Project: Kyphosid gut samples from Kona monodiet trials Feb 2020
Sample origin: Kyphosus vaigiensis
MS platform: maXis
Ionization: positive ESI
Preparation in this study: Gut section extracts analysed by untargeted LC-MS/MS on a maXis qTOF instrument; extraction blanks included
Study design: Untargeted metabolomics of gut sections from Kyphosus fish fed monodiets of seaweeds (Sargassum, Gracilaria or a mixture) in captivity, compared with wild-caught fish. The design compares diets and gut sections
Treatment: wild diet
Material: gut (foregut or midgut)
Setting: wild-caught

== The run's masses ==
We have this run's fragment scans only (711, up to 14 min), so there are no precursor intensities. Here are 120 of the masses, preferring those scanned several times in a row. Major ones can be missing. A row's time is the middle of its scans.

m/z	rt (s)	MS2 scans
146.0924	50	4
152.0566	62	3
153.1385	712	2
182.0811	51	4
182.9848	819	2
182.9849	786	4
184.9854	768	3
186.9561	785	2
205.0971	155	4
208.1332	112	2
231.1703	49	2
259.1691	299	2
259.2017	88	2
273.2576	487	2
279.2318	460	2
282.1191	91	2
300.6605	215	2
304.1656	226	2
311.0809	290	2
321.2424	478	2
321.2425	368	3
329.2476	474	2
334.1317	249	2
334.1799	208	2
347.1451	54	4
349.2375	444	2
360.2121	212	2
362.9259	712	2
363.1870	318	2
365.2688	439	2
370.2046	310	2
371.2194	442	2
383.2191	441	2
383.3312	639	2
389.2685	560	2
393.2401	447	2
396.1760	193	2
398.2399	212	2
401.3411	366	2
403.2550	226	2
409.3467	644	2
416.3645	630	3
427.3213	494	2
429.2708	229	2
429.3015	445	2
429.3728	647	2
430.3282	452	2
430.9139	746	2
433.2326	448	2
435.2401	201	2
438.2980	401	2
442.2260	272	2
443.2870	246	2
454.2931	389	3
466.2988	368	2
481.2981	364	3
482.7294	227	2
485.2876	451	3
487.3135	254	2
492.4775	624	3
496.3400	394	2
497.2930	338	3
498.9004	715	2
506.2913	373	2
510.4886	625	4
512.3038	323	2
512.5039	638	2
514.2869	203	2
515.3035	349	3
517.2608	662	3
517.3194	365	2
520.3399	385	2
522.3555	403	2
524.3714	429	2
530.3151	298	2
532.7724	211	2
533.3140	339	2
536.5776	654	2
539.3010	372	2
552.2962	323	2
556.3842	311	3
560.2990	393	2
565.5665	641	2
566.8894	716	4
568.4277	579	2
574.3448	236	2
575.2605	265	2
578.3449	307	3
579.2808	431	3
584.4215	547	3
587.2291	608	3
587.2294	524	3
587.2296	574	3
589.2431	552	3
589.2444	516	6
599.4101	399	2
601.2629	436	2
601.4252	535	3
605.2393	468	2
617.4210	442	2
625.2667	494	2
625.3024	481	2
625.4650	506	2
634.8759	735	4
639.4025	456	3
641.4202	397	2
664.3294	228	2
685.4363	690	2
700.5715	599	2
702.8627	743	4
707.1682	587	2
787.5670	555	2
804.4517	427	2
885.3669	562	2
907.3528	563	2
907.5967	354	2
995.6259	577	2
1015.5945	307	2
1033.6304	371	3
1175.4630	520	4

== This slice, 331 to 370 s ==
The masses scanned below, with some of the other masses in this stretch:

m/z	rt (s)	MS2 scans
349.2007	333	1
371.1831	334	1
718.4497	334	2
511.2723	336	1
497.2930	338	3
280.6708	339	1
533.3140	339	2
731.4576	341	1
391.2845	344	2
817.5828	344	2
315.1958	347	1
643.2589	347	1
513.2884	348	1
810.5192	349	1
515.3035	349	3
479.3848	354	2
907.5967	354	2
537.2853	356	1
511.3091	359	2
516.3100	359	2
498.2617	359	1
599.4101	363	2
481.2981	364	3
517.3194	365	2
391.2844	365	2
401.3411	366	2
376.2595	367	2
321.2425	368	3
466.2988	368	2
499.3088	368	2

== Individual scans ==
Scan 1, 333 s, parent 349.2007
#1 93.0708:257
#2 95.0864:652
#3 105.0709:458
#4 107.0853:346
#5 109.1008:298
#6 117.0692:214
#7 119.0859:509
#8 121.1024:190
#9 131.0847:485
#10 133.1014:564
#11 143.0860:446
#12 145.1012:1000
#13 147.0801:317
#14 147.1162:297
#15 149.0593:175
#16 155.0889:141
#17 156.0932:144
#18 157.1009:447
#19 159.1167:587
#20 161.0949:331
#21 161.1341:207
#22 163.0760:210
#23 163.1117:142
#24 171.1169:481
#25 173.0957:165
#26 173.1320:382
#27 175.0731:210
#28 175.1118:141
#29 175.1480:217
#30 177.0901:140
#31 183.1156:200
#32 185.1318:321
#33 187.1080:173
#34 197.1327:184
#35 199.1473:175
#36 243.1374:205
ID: Likely formula C20H28O5 ([M+H]+, ion C20H29O5+). Estimated probability 0.91.
Peak assignments:
93.0708 C7H9+
95.0864 C7H11+
105.0709 C8H9+
107.0853 C8H11+
109.1008 C8H13+
117.0692 C9H9+
119.0859 C9H11+
131.0847 C10H11+
133.1014 C10H13+
143.0860 C11H11+
145.1012 C11H13+
147.0801 C10H11O+
147.1162 C11H15+
149.0593 C9H9O2+
156.0932 C12H12+•
157.1009 C12H13+
159.1167 C12H15+
163.0760 C10H11O2+
163.1117 C11H15O+
171.1169 C13H15+
173.0957 C12H13O+
173.1320 C13H17+
175.1118 C12H15O+
175.1480 C13H19+
185.1318 C14H17+
197.1327 C15H17+
243.1374 C16H19O2+

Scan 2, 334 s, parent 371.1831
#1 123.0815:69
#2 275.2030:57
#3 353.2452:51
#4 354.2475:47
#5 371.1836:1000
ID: Comes out with scan 1, and the two masses fit one molecule, C20H28O5, as [M+H]+ there and [M+Na]+ here. So this ion is probably C20H28NaO5+.

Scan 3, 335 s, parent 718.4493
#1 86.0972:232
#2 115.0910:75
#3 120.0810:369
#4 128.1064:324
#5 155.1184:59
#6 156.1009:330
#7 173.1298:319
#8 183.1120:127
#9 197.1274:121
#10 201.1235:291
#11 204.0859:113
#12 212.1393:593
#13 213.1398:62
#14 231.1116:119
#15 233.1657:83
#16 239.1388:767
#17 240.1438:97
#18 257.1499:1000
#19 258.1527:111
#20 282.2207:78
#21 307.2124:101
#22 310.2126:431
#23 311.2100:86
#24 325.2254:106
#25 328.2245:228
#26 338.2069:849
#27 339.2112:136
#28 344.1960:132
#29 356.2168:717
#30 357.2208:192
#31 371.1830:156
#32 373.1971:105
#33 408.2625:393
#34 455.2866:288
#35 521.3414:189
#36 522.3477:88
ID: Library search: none. No formula scored well. By mass alone: 155.1184 C8H15N2O+, 120.0810 C8H10N+. Possible markers: 120.0810 (phenylalanine immonium).

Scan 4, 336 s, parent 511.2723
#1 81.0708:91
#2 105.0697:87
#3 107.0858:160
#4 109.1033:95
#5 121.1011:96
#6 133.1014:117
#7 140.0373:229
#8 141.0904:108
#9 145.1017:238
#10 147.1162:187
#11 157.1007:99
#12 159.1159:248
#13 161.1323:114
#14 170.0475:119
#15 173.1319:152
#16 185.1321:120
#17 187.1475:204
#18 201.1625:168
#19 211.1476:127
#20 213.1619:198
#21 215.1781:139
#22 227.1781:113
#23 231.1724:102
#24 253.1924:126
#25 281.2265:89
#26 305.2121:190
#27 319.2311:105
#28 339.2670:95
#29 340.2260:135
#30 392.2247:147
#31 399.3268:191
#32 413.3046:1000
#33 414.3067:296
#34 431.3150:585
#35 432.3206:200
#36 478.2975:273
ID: Ion formula C27H43O7S+; adduct and structure open. Estimated probability 0.98.
Peak assignments:
81.0708 C6H9+
105.0697 C8H9+
107.0858 C8H11+
121.1011 C9H13+
133.1014 C10H13+
141.0904 C8H13O2+
145.1017 C11H13+
147.1162 C11H15+
157.1007 C12H13+
161.1323 C12H17+
173.1319 C13H17+
185.1321 C14H17+
187.1475 C14H19+
211.1476 C16H19+
281.2265 C21H29+
305.2121 C19H29O3+
319.2311 C17H35O3S+
413.3046 C27H41O3+
431.3150 C27H43O4+

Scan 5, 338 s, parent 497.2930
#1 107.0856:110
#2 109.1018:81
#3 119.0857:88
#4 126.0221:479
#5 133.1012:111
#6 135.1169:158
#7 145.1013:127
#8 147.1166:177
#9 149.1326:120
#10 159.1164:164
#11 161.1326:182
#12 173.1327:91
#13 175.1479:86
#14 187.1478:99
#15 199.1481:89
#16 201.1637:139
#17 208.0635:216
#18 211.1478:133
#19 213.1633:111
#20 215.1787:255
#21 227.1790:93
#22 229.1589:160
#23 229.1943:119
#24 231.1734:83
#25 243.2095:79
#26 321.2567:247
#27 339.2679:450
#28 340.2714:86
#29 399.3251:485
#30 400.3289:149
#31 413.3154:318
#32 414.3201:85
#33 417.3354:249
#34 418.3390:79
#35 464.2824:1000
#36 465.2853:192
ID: Ion formula C27H45O6S+; adduct and structure open. Estimated probability 0.98. Likely class: Steroids and steroid derivatives. A better scan would help confirm this.
Peak assignments:
107.0856 C8H11+
109.1018 C8H13+
119.0857 C9H11+
133.1012 C10H13+
135.1169 C10H15+
145.1013 C11H13+
147.1166 C11H15+
149.1326 C11H17+
159.1164 C12H15+
161.1326 C12H17+
173.1327 C13H17+
175.1479 C13H19+
187.1478 C14H19+
199.1481 C15H19+
201.1637 C15H21+
211.1478 C16H19+
213.1633 C16H21+
215.1787 C16H23+
227.1790 C17H23+
229.1589 C16H21O+
339.2679 C24H35O+
399.3251 C27H43O2+
417.3354 C27H45O3+

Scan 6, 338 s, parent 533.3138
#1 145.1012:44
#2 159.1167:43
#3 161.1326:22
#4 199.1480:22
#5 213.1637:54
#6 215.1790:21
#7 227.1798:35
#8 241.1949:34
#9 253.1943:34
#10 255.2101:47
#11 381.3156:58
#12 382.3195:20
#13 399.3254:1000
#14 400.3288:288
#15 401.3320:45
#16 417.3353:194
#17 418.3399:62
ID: Ion formula C27H49O8S+; adduct and structure open.

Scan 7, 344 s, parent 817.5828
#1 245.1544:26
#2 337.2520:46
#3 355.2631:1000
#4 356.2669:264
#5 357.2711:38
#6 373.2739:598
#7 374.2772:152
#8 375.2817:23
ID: Ion formula C48H81O10+; adduct and structure open. Estimated probability 1.00. Likely class: Steroids and steroid derivatives.
Peak assignments:
337.2520 C24H33O+
355.2631 C24H35O2+
373.2739 C24H37O3+

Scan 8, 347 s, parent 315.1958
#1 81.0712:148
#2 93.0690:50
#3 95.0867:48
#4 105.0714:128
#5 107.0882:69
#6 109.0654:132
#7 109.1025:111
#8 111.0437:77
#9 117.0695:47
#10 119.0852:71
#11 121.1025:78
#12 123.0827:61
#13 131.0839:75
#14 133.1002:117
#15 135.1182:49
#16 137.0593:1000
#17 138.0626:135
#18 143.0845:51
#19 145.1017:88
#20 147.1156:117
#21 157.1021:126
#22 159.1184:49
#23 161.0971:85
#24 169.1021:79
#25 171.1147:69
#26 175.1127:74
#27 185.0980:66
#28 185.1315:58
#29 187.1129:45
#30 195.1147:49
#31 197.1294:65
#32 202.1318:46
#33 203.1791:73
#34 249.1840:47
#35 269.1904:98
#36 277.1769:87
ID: Ion formula C20H27O3+; adduct and structure open. Estimated probability 0.99.
Peak assignments:
93.0690 C7H9+
109.0654 C7H9O+
111.0437 C6H7O2+
117.0695 C9H9+
119.0852 C9H11+
137.0593 C8H9O2+
145.1017 C11H13+
157.1021 C12H13+
161.0971 C11H13O+
169.1021 C13H13+
175.1127 C12H15O+
187.1129 C13H15O+
203.1791 C15H23+
269.1904 C19H25O+

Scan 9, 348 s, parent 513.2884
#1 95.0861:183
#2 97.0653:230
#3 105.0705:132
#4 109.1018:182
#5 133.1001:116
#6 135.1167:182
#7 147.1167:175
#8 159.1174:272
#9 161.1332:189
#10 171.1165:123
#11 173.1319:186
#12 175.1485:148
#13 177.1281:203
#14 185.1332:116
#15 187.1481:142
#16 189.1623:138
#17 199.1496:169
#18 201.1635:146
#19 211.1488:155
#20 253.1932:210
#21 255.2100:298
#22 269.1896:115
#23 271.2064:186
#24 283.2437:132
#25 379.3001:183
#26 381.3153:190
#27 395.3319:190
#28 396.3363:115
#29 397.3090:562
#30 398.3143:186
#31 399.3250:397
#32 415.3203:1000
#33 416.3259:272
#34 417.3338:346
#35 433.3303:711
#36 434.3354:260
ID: Ion formula C27H45O7S+; adduct and structure open. Estimated probability 0.94. Likely class: Steroids and steroid derivatives.
Peak assignments:
95.0861 C7H11+
97.0653 C6H9O+
105.0705 C8H9+
109.1018 C8H13+
135.1167 C10H15+
147.1167 C11H15+
159.1174 C12H15+
161.1332 C12H17+
171.1165 C13H15+
173.1319 C13H17+
175.1485 C13H19+
177.1281 C12H17O+
185.1332 C14H17+
187.1481 C14H19+
201.1635 C15H21+
211.1488 C16H19+
255.2100 C19H27+
269.1896 C19H25O+
271.2064 C19H27O+
415.3203 C27H43O3+
433.3303 C27H45O4+

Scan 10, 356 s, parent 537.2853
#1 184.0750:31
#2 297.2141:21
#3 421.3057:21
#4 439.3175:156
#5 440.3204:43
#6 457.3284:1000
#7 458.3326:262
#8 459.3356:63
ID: Likely formula C27H46O7S ([M+Na]+, ion C27H46NaO7S+). Estimated probability 0.99. Likely class: Steroids and steroid derivatives.
Peak assignments:
439.3175 C27H44NaO3+
457.3284 C27H46NaO4+

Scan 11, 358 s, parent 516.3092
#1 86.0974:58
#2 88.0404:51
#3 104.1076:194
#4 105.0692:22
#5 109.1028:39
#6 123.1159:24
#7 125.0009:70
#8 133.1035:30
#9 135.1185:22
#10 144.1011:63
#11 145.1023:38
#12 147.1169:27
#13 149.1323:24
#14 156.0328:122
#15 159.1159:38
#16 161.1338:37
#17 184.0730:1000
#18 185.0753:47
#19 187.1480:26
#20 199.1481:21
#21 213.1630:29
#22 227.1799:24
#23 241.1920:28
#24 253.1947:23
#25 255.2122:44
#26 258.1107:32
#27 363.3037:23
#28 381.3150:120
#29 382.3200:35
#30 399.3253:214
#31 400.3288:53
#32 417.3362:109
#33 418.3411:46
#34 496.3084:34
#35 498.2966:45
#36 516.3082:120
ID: Lipid: LPC 18:4 (C26H46NO7P, [M+H]+).
Peak assignments:
86.0974 C5H12N+
88.0404 C3H6NO2+
104.1076 C5H14NO+
125.0009 C2H6O4P+
144.1011 C7H14NO2+
184.0730 C5H15NO4P+
498.2966 C26H45NO6P+
516.3082 precursor

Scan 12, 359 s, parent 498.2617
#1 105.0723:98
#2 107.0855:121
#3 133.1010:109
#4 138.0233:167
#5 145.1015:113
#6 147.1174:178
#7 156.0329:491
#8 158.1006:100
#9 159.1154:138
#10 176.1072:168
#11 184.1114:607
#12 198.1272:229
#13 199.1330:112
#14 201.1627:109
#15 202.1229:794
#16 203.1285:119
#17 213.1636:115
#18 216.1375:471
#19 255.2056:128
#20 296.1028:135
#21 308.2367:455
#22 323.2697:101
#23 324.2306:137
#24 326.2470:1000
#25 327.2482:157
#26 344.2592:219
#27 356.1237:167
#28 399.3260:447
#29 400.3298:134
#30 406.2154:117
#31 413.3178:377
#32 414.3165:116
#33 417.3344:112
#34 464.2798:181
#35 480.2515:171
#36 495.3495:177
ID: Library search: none. No formula scored well. Mass differences fit H2O to 480.2515. By mass alone: 147.1174 C11H15+, 145.1015 C11H13+, 133.1010 C10H13+, 107.0855 C8H11+.

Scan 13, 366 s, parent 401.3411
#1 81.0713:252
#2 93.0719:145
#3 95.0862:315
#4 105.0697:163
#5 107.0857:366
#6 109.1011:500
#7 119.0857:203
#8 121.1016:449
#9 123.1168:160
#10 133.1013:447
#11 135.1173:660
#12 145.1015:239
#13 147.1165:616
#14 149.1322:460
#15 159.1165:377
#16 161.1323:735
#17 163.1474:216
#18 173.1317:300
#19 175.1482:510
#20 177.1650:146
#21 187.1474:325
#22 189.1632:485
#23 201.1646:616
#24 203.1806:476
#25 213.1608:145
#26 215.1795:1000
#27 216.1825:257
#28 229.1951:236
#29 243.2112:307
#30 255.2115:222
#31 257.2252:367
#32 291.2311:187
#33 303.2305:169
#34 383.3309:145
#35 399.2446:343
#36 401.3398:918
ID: Ion formula C27H45O2+; adduct and structure open. Estimated probability 0.99. Likely class: Steroids and steroid derivatives.
Peak assignments:
95.0862 C7H11+
105.0697 C8H9+
107.0857 C8H11+
109.1011 C8H13+
119.0857 C9H11+
121.1016 C9H13+
123.1168 C9H15+
133.1013 C10H13+
135.1173 C10H15+
145.1015 C11H13+
147.1165 C11H15+
149.1322 C11H17+
159.1165 C12H15+
161.1323 C12H17+
163.1474 C12H19+
173.1317 C13H17+
175.1482 C13H19+
187.1474 C14H19+
189.1632 C14H21+
201.1646 C15H21+
215.1795 C16H23+
229.1951 C17H25+
243.2112 C18H27+
255.2115 C19H27+
383.3309 C27H43O+
401.3398 precursor

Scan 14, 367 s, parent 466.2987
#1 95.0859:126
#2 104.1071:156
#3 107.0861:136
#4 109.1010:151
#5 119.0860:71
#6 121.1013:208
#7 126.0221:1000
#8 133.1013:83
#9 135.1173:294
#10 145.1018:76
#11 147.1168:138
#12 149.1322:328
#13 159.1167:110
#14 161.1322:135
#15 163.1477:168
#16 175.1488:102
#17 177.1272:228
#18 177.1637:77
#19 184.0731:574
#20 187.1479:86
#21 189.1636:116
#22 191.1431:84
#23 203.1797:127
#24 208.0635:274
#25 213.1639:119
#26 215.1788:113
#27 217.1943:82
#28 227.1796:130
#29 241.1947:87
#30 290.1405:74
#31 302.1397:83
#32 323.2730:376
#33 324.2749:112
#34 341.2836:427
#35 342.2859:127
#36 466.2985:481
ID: Precursor ion composition C26H44NO4S+; no structure assigned.
Peak assignments:
95.0859 C7H11+
104.1071 C5H14NO+
107.0861 C8H11+
109.1010 C8H13+
119.0860 C9H11+
121.1013 C9H13+
126.0221 C2H8NO3S+
133.1013 C10H13+
135.1173 C10H15+
145.1018 C11H13+
147.1168 C11H15+
149.1322 C11H17+
159.1167 C12H15+
161.1322 C12H17+
163.1477 C12H19+
175.1488 C13H19+
177.1272 C12H17O+
177.1637 C13H21+
187.1479 C14H19+
189.1636 C14H21+
191.1431 C13H19O+
203.1797 C15H23+
208.0635 C7H14NO4S+
213.1639 C16H21+
215.1788 C16H23+
227.1796 C17H23+
241.1947 C18H25+
323.2730 C24H35+
341.2836 C24H37O+
466.2985 precursor

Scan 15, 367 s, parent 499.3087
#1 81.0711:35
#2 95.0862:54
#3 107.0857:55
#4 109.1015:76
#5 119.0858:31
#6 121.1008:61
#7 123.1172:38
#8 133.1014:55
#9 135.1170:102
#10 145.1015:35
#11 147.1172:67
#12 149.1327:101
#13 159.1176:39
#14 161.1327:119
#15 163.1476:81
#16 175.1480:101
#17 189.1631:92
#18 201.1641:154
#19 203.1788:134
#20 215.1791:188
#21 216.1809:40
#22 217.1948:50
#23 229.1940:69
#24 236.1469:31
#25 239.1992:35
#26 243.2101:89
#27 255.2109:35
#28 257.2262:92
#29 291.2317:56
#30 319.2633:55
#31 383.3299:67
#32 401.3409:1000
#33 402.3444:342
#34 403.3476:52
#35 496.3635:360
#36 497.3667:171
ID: Ion formula C27H47O6S+; adduct and structure open. Estimated probability 0.97. Likely class: Steroids and steroid derivatives.
Peak assignments:
95.0862 C7H11+
107.0857 C8H11+
109.1015 C8H13+
121.1008 C9H13+
133.1014 C10H13+
135.1170 C10H15+
147.1172 C11H15+
149.1327 C11H17+
161.1327 C12H17+
163.1476 C12H19+
175.1480 C13H19+
189.1631 C14H21+
201.1641 C15H21+
203.1788 C15H23+
215.1791 C16H23+
217.1948 C16H25+
243.2101 C18H27+
257.2262 C19H29+
291.2317 C19H31O2+
319.2633 C21H35O2+
401.3409 C27H45O2+

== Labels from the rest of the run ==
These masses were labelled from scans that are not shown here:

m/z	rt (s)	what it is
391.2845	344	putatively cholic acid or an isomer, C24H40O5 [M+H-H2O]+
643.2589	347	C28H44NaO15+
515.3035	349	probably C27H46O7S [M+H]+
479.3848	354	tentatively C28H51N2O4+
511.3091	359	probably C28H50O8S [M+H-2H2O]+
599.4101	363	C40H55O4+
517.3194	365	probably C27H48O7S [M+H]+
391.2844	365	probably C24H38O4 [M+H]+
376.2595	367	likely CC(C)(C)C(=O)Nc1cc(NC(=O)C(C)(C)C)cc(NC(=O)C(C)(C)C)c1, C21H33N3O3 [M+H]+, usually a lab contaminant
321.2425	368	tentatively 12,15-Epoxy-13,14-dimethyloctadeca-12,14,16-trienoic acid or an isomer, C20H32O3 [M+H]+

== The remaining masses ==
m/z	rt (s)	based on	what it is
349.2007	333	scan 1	probably C20H28O5 [M+H]+
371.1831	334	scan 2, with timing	probably [M+Na]+ of the molecule that gives 349.2007 (C20H28O5)
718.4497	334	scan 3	unlabelled
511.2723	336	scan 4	C27H43O7S+
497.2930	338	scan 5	probably C27H45O6S+
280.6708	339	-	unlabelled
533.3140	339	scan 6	probably C27H49O8S+
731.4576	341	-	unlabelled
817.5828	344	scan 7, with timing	probably [2M+H]+ of the molecule that gives 391.2845 (putatively cholic acid or an isomer)
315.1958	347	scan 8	C20H27O3+
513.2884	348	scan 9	C27H45O7S+
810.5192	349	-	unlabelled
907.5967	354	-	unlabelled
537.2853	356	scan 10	probably C27H46O7S [M+Na]+
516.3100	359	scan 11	LPC 18:4, C26H46NO7P [M+H]+
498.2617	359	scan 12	unlabelled
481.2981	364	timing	probably [M+H-2H2O]+ of the molecule that gives 517.3194 (C27H48O7S)
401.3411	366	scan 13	C27H45O2+
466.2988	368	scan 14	C26H44NO4S+
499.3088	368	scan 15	C27H47O6S+

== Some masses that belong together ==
- At 333 s, 2 masses probably come from one molecule, C20H28O5: 349.2007 [M+H]+ and 371.1831 [M+Na]+.
- At 344 s, 2 masses probably come from one molecule, putatively cholic acid or an isomer (C24H40O5): 391.2845 [M+H-H2O]+ and 817.5828 [2M+H]+.
- At 365 s, 2 masses probably come from one molecule, C27H48O7S: 517.3194 [M+H]+ and 481.2981 [M+H-2H2O]+.